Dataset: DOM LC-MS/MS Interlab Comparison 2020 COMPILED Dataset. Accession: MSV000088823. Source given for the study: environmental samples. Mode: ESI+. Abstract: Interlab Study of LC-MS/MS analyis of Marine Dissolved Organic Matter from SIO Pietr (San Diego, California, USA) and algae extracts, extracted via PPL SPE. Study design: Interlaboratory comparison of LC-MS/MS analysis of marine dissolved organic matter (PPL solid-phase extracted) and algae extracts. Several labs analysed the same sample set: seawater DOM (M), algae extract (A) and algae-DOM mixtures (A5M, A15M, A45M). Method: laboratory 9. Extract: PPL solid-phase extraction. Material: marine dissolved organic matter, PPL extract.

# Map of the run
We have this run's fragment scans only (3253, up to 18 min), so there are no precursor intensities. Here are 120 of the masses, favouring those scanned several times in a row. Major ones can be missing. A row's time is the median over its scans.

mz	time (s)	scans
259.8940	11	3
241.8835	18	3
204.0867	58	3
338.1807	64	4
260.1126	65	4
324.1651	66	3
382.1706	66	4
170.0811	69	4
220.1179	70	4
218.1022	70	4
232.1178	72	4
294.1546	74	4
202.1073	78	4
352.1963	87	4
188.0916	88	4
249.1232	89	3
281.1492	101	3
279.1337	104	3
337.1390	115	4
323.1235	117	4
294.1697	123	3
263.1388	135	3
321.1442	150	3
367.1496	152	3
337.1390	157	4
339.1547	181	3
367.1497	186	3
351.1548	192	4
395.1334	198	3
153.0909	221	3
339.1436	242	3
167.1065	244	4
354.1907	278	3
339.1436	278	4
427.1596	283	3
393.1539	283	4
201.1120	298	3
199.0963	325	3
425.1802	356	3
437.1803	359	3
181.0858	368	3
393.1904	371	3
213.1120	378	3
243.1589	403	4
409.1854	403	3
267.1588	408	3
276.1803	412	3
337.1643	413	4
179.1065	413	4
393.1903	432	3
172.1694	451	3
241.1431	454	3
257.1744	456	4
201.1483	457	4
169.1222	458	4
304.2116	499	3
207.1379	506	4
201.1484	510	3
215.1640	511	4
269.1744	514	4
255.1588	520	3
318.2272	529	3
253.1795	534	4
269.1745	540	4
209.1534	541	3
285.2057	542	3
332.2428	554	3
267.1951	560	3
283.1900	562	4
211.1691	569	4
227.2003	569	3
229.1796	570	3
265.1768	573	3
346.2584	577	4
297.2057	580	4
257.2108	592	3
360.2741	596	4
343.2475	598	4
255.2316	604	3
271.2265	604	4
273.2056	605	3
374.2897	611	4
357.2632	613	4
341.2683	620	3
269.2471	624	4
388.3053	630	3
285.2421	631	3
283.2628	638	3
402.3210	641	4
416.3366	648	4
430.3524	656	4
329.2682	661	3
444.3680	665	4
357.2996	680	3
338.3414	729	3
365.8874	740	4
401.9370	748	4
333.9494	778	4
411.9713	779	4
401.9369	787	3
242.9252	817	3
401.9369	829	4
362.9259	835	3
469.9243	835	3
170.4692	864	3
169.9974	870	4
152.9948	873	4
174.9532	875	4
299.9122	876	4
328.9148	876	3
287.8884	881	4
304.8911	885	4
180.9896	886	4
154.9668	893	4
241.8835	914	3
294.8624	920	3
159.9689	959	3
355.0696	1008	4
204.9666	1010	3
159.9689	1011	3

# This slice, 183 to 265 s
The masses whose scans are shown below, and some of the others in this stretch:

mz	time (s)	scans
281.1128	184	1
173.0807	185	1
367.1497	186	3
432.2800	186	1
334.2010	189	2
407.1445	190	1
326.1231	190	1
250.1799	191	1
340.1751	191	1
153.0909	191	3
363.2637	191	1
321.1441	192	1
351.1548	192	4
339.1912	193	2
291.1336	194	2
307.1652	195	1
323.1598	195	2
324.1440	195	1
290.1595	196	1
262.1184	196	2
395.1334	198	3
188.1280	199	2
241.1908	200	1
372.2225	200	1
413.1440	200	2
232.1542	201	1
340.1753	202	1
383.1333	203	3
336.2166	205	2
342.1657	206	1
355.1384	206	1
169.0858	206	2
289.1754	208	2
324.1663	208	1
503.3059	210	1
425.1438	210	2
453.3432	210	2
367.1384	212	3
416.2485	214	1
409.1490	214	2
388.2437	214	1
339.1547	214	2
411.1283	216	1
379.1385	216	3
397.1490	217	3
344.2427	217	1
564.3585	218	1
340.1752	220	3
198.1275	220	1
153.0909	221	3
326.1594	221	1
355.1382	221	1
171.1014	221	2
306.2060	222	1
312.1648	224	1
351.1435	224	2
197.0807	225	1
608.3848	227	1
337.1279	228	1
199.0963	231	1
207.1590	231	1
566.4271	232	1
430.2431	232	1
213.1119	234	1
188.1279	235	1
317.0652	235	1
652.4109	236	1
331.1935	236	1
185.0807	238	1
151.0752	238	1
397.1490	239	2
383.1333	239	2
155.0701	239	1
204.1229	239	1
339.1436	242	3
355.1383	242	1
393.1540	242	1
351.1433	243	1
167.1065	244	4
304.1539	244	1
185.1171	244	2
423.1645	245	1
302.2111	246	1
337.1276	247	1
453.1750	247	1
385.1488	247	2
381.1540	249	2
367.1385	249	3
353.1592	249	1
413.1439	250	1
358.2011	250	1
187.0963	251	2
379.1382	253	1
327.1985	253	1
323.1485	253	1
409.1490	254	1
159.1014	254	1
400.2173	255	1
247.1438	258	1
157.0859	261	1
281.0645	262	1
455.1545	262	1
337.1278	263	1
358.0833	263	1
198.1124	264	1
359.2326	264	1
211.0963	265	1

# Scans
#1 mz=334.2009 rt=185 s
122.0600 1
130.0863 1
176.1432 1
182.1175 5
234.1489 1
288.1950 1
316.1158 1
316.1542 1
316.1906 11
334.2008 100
C19H28NO4+; most likely C19H27NO4 as [M+H]+. No structure assigned.
Chance of each structure for C19H27NO4 [M+H]+: 32% Drotebanol, COc1ccc2c(c1OC)C13CCN(C)C(C2)C1(O)CCC(O)C3; 6% C=C1CC(O)C2C(OC(=O)C2N2CCCCC2)C2C(C)C(=O)CC12; 62% none of these
Fragment ions: 122.0600 C7H8NO+; 130.0863 C6H12NO2+; 176.1432 C12H18N+; 182.1175 C10H16NO2+; 234.1489 C14H20NO2+; 316.1906 C19H26NO3+ (H2O lost); 334.2008 precursor

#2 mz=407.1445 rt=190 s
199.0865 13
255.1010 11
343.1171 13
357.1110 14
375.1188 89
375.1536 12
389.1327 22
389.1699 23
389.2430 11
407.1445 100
Neutral losses: CH4O to 375.1188. Formula: undetermined. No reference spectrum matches.

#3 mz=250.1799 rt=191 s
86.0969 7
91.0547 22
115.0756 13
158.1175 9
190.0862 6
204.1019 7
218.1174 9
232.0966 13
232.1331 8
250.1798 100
The ion is C15H24NO2+.
Chance of each structure: 14% 6-(3-phenylpropylamino)hexanoic acid, O=C(O)CCCCCNCCCc1ccccc1 as [M+H]+; 3% 3-benzyl-7-ethoxy-3-methyl-1,3-oxazepan-3-ium, CCOC1CCC[N+](C)(Cc2ccccc2)CO1 as [M]+; 3% CCCC(C(=O)OCCNCC)c1ccccc1 as [M+H]+ (in silico); 80% none of these
Fragment ions: 86.0969 C5H12N+; 91.0547 C7H7+; 115.0756 C6H11O2+; 158.1175 C8H16NO2+ (C7H8 lost); 250.1798 precursor

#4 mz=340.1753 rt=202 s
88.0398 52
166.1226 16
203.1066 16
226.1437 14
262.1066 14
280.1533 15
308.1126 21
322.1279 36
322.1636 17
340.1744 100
The ion is C17H26NO6+. A better scan would help confirm this.

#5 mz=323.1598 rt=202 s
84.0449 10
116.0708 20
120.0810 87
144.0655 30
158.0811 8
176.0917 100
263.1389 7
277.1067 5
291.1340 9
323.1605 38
[M+H]+ of C16H22N2O5; a weak lead is COC(=O)CCC(NC(=O)C(N)Cc1ccccc1)C(=O)OC or something close to it. Class: Carboxylic acids and derivatives.
Chance of each structure for C16H22N2O5 [M+H]+: 42% COC(=O)CCC(NC(=O)C(N)Cc1ccccc1)C(=O)OC; 58% none of these
Fragment ions: 84.0449 C4H6NO+; 116.0708 C5H10NO2+; 120.0810 C8H10N+; 144.0655 C6H10NO3+; 158.0811 C7H12NO3+; 176.0917 C7H14NO4+; 263.1389 C14H19N2O3+ (C2H4O2 lost); 291.1340 C15H19N2O4+ (CH4O lost); 323.1605 precursor

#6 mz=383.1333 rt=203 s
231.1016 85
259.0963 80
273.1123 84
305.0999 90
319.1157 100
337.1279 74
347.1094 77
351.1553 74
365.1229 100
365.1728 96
The ion is C18H23O9+. A better scan would help confirm this.

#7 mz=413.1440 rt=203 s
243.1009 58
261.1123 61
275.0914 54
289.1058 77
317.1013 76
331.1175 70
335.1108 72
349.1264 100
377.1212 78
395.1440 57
C19H25O10+; most likely C19H24O10 as [M+H]+. No structure assigned.
Fragment ions: 261.1123 C15H17O4+; 275.0914 C15H15O5+; 331.1175 C18H19O6+

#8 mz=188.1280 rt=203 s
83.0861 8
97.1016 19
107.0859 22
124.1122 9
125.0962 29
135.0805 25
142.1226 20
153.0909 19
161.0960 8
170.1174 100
Tentatively 9-amino-9-oxononanoic acid, NC(=O)CCCCCCCC(=O)O (C9H17NO3, [M+H]+). Class: Fatty Acyls.
Chance of each structure for C9H17NO3 [M+H]+: 52% 9-amino-9-oxononanoic acid, NC(=O)CCCCCCCC(=O)O; 7% 8-amino-7-oxononanoic acid, CC(N)C(=O)CCCCCC(=O)O; 5% 8-amino-2-methyl-8-oxooctanoic acid, CC(CCCCCC(N)=O)C(=O)O; 36% none of these
Fragment ions: 83.0861 C6H11+; 97.1016 C7H13+ (C2H5NO3 lost); 107.0859 C8H11+; 124.1122 C8H14N+ (CH2O2 + H2O lost); 125.0962 C8H13O+ (CH5NO2 lost); 135.0805 C9H11O+ (2 H2O + NH3 lost); 142.1226 C8H16NO+ (CH2O2 lost); 153.0909 C9H13O2+ (H2O + NH3 lost); 170.1174 C9H16NO2+ (H2O lost)

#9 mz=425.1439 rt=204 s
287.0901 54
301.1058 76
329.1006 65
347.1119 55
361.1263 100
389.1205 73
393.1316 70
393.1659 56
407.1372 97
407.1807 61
The ion is C20H25O10+. A better scan would help confirm this.

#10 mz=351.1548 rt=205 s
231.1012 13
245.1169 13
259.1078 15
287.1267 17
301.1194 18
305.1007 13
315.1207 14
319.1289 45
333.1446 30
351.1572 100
Tentative composition C17H23N2O6+. A better scan would help confirm this.
Fragment ions: 231.1012 C14H15O3+; 245.1169 C15H17O3+; 259.1078 C14H15N2O3+ (C3H8O3 lost); 301.1194 C16H17N2O4+; 319.1289 C16H19N2O5+ (CH4O lost); 333.1446 C17H21N2O5+ (H2O lost); 351.1572 precursor

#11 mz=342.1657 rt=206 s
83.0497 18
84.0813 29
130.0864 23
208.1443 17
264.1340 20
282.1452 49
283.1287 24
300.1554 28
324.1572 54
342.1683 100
C15H24N3O6+; most likely C15H23N3O6 as [M+H]+. No structure assigned. Class: Carboxylic acids and derivatives.
Fragment ions: 83.0497 C5H7O+; 84.0813 C5H10N+; 130.0864 C6H12NO2+; 208.1443 C11H18N3O+; 264.1340 C13H18N3O3+ (C2H6O3 lost); 282.1452 C13H20N3O4+ (C2H4O2 lost); 283.1287 C13H19N2O5+ (C2H5NO lost); 300.1554 C13H22N3O5+ (C2H2O lost); 324.1572 C15H22N3O5+ (H2O lost); 342.1683 precursor

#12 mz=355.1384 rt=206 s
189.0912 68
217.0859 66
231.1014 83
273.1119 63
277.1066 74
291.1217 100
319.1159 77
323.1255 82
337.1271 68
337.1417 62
C17H23O8+; most likely C17H22O8 as [M+H]+. No structure assigned.
Fragment ions: 189.0912 C12H13O2+; 217.0859 C13H13O3+; 231.1014 C14H15O3+; 273.1119 C16H17O4+

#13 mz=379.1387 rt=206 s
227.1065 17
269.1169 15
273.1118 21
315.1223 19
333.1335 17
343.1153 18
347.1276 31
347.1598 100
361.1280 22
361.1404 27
Tentative composition C19H23O8+.

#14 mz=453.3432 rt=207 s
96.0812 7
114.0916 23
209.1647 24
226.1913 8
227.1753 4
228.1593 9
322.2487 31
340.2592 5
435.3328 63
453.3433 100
The ion is C24H45N4O4+.

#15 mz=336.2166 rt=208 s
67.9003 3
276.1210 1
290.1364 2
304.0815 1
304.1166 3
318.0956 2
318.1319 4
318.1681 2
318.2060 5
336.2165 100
Tentative composition C19H30NO4+.

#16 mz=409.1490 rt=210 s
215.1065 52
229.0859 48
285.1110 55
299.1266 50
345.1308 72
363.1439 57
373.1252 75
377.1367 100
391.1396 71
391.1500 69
The ion is C20H25O9+. A better scan would help confirm this.

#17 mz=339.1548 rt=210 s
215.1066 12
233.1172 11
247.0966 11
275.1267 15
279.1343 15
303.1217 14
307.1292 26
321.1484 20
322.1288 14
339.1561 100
Tentative composition C16H23N2O6+.
Fragment ions: 215.1066 C14H15O2+; 233.1172 C14H17O3+; 247.0966 C14H15O4+ (C2H8N2O2 lost); 279.1343 C14H19N2O4+ (C2H4O2 lost); 307.1292 C15H19N2O5+ (CH4O lost); 322.1288 C16H20NO6+ (NH3 lost); 339.1561 precursor

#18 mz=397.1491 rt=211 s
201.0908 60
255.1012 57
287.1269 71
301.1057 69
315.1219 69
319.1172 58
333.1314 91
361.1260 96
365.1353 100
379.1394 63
C19H25O9+; most likely C19H24O9 as [M+H]+. No structure assigned.

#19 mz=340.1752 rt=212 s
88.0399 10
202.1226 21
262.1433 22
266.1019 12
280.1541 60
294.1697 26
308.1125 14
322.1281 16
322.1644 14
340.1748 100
C17H26NO6+; most likely C17H25NO6 as [M+H]+. No structure assigned.
Fragment ions: 88.0399 C3H6NO2+; 202.1226 C13H16NO+; 280.1541 C15H22NO4+ (C2H4O2 lost); 340.1748 precursor

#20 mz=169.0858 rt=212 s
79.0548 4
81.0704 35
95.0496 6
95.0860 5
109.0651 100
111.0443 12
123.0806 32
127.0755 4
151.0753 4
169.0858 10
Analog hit: Vanylglycol | COc1cc(C(O)CO)ccc1O | [M+H-H2O]+ | delta +2.0157 | +H2. That gives C9H13O3+. Suggests two more hydrogens (a reduced form). Treat the relationship as a lead only.
Fragment ions: 79.0548 C6H7+ (C3H6O3 lost); 81.0704 C6H9+ (C3H4O3 lost); 95.0496 C6H7O+ (C3H6O2 lost); 109.0651 C7H9O+ (C2H4O2 lost); 111.0443 C6H7O2+ (C3H6O lost); 123.0806 C8H11O+ (CH2O2 lost); 127.0755 C7H11O2+ (C2H2O lost); 151.0753 C9H11O2+ (H2O lost); 169.0858 precursor

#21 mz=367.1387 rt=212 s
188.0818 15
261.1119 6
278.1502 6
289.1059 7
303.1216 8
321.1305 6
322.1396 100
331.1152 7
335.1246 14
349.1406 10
C18H23O8+; most likely C18H22O8 as [M+H]+. No structure assigned.

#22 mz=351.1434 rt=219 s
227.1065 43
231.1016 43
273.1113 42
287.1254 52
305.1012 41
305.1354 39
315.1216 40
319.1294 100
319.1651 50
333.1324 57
Tentative composition C18H23O7+.

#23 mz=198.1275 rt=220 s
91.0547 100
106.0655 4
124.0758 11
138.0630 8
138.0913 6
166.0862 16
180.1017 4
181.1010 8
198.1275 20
The ion is C14H16N+. Class: Benzene and substituted derivatives.
Fragment ions: 91.0547 C7H7+; 106.0655 C7H8N+ (C7H8 lost); 181.1010 C14H13+ (NH3 lost); 198.1275 precursor

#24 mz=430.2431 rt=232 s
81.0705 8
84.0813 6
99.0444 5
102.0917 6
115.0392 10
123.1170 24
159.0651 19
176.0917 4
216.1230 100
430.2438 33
[M+H]+ of C21H35NO8; a weak lead is COC(=O)CCC(=O)OCCN1C(C)(C)CC(OC(=O)CCC(=O)OC)CC1(C)C or something close to it. Class: Carboxylic acids and derivatives.
Chance of each structure for C21H35NO8 [M+H]+: 45% COC(=O)CCC(=O)OCCN1C(C)(C)CC(OC(=O)CCC(=O)OC)CC1(C)C; 55% none of these
Fragment ions: 81.0705 C6H9+; 84.0813 C5H10N+; 99.0444 C5H7O2+; 102.0917 C5H12NO+; 115.0392 C5H7O3+; 123.1170 C9H15+; 159.0651 C7H11O4+; 176.0917 C7H14NO4+; 216.1230 C10H18NO4+; 430.2438 precursor

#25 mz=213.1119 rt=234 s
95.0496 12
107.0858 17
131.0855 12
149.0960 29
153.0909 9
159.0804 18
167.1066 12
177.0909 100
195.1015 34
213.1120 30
C11H17O4+; most likely C11H16O4 as [M+H]+. No structure assigned.
Fragment ions: 95.0496 C6H7O+; 107.0858 C8H11+; 131.0855 C10H11+; 149.0960 C10H13O+ (CH2O2 + H2O lost); 153.0909 C9H13O2+ (C2H4O2 lost); 159.0804 C11H11O+ (3 H2O lost); 167.1066 C10H15O2+ (CH2O2 lost); 177.0909 C11H13O2+ (2 H2O lost); 195.1015 C11H15O3+ (H2O lost); 213.1120 precursor

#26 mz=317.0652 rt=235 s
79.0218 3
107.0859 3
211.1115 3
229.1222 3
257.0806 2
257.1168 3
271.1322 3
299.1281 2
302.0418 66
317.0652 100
The ion is C16H13O7+.

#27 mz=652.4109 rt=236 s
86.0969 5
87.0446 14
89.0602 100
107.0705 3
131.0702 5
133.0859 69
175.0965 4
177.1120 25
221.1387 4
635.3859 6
Tentative composition C28H62NO15+. Class: Organooxygen compounds.
Fragment ions: 87.0446 C4H7O2+; 89.0602 C4H9O2+; 131.0702 C6H11O3+; 133.0859 C6H13O3+; 175.0965 C8H15O4+; 177.1120 C8H17O4+; 221.1387 C10H21O5+; 635.3859 C28H59O15+ (NH3 lost)

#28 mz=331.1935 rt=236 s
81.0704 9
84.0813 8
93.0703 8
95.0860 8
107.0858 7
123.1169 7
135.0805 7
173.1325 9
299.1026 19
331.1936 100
By mass alone: 173.1325 C13H17+, 123.1169 C9H15+, 107.0858 C8H11+, 95.0860 C7H11+, 93.0703 C7H9+, 84.0813 C5H10N+, 81.0704 C6H9+. Formula: undetermined. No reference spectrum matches.

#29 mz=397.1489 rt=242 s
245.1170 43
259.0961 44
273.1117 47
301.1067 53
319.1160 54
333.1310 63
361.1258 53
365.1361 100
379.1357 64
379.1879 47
The ion is C19H25O9+. A better scan would help confirm this.

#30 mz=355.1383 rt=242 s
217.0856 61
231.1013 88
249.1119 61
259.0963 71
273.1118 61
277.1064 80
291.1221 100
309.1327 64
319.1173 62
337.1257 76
C17H23O8+; most likely C17H22O8 as [M+H]+. No structure assigned.
Fragment ions: 217.0856 C13H13O3+; 231.1013 C14H15O3+; 249.1119 C14H17O4+; 259.0963 C15H15O4+

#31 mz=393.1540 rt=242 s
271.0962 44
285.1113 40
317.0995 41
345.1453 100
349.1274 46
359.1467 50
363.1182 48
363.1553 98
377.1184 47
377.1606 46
The ion is C20H25O8+. A better scan would help confirm this.

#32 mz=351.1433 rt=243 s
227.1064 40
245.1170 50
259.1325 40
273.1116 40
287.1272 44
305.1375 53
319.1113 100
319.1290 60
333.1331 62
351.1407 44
C18H23O7+; most likely C18H22O7 as [M+H]+. No structure assigned.
Fragment ions: 227.1064 C15H15O2+; 245.1170 C15H17O3+; 333.1331 C18H21O6+ (H2O lost); 351.1407 precursor

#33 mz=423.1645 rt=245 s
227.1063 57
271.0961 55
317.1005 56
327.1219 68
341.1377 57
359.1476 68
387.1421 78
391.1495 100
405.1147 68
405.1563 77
Tentative composition C21H27O9+. A better scan would help confirm this.

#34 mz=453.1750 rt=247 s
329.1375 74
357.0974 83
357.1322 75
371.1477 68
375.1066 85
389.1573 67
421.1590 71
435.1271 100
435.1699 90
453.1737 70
Tentative composition C22H29O10+.

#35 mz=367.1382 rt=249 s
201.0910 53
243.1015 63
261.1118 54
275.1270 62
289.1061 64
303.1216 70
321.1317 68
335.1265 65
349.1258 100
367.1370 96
Formula: undetermined. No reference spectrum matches.

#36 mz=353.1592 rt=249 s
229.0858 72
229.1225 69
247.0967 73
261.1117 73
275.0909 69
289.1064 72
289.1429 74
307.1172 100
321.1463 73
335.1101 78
C18H25O7+; most likely C18H24O7 as [M+H]+. No structure assigned.
Fragment ions: 229.1225 C15H17O2+; 247.0967 C14H15O4+

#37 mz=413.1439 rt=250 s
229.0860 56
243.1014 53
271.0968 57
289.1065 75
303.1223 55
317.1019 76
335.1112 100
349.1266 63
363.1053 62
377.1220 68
C19H25O10+; most likely C19H24O10 as [M+H]+. No structure assigned.
Fragment ions: 229.0860 C14H13O3+; 243.1014 C15H15O3+; 271.0968 C16H15O4+; 317.1019 C17H17O6+

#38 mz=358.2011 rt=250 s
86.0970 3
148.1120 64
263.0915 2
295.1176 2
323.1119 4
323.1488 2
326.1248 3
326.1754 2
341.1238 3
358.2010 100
Tentative composition C21H28NO4+. Another ion of the same compound would help confirm this.
Fragment ions: 86.0970 C5H12N+; 148.1120 C10H14N+; 358.2010 precursor

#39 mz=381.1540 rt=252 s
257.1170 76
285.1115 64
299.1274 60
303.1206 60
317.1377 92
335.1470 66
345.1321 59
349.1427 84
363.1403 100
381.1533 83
C19H25O8+; most likely C19H24O8 as [M+H]+. No structure assigned.

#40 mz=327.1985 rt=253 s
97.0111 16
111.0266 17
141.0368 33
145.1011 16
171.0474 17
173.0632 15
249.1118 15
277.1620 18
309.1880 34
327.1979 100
The ion is C18H31O3S+.
Fragment ions: 97.0111 C5H5S+; 111.0266 C6H7S+; 141.0368 C7H9OS+; 145.1011 C11H13+; 171.0474 C8H11O2S+; 173.0632 C8H13O2S+; 277.1620 C17H25OS+; 327.1979 precursor

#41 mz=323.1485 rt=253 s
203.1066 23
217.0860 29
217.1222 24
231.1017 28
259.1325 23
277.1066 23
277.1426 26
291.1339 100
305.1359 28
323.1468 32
C17H23O6+; most likely C17H22O6 as [M+H]+. No structure assigned.
Fragment ions: 203.1066 C13H15O2+; 217.0860 C13H13O3+; 217.1222 C14H17O2+; 231.1017 C14H15O3+ (C3H8O3 lost); 323.1468 precursor

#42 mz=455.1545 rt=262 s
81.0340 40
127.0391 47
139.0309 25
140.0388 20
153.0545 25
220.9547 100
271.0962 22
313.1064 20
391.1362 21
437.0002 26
The ion is C21H27O11+. A better scan would help confirm this.

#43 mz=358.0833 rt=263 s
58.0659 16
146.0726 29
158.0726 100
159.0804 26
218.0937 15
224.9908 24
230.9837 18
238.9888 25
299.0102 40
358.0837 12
Reads as calcium adduct ion (CaC10H24NO8S+).

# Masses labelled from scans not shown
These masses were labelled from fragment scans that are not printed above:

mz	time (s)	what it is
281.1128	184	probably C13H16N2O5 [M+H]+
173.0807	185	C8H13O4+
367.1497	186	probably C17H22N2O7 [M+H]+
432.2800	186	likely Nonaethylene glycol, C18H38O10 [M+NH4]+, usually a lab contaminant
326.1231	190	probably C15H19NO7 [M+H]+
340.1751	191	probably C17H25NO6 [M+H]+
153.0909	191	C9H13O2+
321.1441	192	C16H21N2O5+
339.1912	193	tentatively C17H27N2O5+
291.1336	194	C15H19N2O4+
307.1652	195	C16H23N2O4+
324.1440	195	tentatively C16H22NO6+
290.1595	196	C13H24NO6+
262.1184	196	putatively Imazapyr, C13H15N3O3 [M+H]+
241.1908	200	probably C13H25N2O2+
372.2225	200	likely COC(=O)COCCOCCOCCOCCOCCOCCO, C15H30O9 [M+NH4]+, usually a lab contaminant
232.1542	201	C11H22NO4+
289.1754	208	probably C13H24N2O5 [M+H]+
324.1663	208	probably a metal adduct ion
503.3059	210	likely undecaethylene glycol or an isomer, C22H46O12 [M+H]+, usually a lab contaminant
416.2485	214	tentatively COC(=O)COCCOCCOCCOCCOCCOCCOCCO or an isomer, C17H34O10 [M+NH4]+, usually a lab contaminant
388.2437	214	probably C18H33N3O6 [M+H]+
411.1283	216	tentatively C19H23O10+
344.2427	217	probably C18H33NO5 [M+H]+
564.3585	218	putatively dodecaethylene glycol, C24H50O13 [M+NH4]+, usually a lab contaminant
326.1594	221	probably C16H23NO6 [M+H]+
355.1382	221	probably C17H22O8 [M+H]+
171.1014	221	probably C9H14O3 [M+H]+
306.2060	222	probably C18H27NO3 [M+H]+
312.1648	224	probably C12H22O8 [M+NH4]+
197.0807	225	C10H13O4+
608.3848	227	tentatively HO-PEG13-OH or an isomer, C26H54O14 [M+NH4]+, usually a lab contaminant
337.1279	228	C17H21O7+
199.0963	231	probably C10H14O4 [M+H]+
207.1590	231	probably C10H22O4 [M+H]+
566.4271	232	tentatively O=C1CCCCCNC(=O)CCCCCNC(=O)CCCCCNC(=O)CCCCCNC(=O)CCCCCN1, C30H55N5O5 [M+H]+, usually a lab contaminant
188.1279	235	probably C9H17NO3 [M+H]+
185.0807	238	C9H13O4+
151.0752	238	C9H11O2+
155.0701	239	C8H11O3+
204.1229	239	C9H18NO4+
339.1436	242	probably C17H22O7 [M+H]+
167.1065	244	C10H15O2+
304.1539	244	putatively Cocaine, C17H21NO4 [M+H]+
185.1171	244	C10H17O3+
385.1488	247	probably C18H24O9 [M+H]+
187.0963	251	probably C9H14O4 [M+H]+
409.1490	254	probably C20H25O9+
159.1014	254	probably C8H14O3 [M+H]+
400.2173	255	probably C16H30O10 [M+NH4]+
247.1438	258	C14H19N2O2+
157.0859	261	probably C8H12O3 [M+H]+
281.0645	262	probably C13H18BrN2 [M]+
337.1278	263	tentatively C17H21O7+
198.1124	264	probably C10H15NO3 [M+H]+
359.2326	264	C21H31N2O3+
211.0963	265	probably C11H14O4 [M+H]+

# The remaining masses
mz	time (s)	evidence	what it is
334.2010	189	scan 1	probably C19H27NO4 [M+H]+
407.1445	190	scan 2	unknown
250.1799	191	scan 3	C15H24NO2+
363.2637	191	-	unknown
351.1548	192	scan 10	tentatively C17H23N2O6+
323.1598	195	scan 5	tentatively COC(=O)CCC(NC(=O)C(N)Cc1ccccc1)C(=O)OC or an isomer, C16H22N2O5 [M+H]+
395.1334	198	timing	probably [M+H-H2O]+ of the molecule that gives 413.1440 (C19H24O10)
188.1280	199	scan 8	tentatively 9-amino-9-oxononanoic acid, C9H17NO3 [M+H]+
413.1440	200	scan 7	probably C19H24O10 [M+H]+
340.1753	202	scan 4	probably C17H26NO6+
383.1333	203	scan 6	probably C18H23O9+
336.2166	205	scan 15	tentatively C19H30NO4+
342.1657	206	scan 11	probably C15H23N3O6 [M+H]+
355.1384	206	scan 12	probably C17H22O8 [M+H]+
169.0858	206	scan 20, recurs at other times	C9H13O3+ (perhaps background, or a peak's tail)
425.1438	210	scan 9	probably C20H25O10+
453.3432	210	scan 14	probably C24H45N4O4+
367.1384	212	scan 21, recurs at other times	probably C18H22O8 [M+H]+ (perhaps background, or a peak's tail)
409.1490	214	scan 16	probably C20H25O9+
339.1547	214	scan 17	tentatively C16H23N2O6+
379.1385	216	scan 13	tentatively C19H23O8+
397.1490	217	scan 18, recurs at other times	probably C19H24O9 [M+H]+ (perhaps background, or a peak's tail)
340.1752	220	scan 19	probably C17H25NO6 [M+H]+
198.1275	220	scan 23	C14H16N+
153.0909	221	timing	probably [M+H-H2O]+ of the molecule that gives 171.1014 (C9H14O3)
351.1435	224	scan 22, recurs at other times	tentatively C18H23O7+ (perhaps background, or a peak's tail)
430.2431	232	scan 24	tentatively COC(=O)CCC(=O)OCCN1C(C)(C)CC(OC(=O)CCC(=O)OC)CC1(C)C or an isomer, C21H35NO8 [M+H]+, usually a lab contaminant
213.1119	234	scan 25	probably C11H16O4 [M+H]+
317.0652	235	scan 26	probably C16H13O7+
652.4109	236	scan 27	tentatively C28H62NO15+
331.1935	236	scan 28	unknown
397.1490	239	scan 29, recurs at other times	probably C19H25O9+ (perhaps background, or a peak's tail)
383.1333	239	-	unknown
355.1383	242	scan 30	probably C17H22O8 [M+H]+
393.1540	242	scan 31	probably C20H25O8+
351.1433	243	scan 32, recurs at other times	probably C18H22O7 [M+H]+ (perhaps background, or a peak's tail)
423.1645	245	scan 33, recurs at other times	tentatively C21H27O9+ (perhaps background, or a peak's tail)
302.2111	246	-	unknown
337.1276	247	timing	probably [M+H-H2O]+ of the molecule that gives 355.1383 (C17H22O8)
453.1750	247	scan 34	tentatively C22H29O10+
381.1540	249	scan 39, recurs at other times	probably C19H24O8 [M+H]+ (perhaps background, or a peak's tail)
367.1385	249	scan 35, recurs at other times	unknown (perhaps background, or a peak's tail)
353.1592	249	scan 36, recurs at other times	probably C18H24O7 [M+H]+ (perhaps background, or a peak's tail)
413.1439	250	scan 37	probably C19H24O10 [M+H]+
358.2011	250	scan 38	tentatively C21H28NO4+
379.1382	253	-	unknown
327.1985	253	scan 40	C18H31O3S+
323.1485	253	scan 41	probably C17H22O6 [M+H]+
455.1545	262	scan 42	probably C21H27O11+
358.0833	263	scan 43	probably a calcium adduct ion

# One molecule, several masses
- At 200 s, 2 masses probably come from one molecule, C19H24O10: 413.1440 [M+H]+ and 395.1334 [M+H-H2O]+.
- At 221 s, 2 masses probably come from one molecule, C9H14O3: 171.1014 [M+H]+ and 153.0909 [M+H-H2O]+.
- At 242 s, 2 masses probably come from one molecule, C17H22O8: 355.1383 [M+H]+ and 337.1276 [M+H-H2O]+.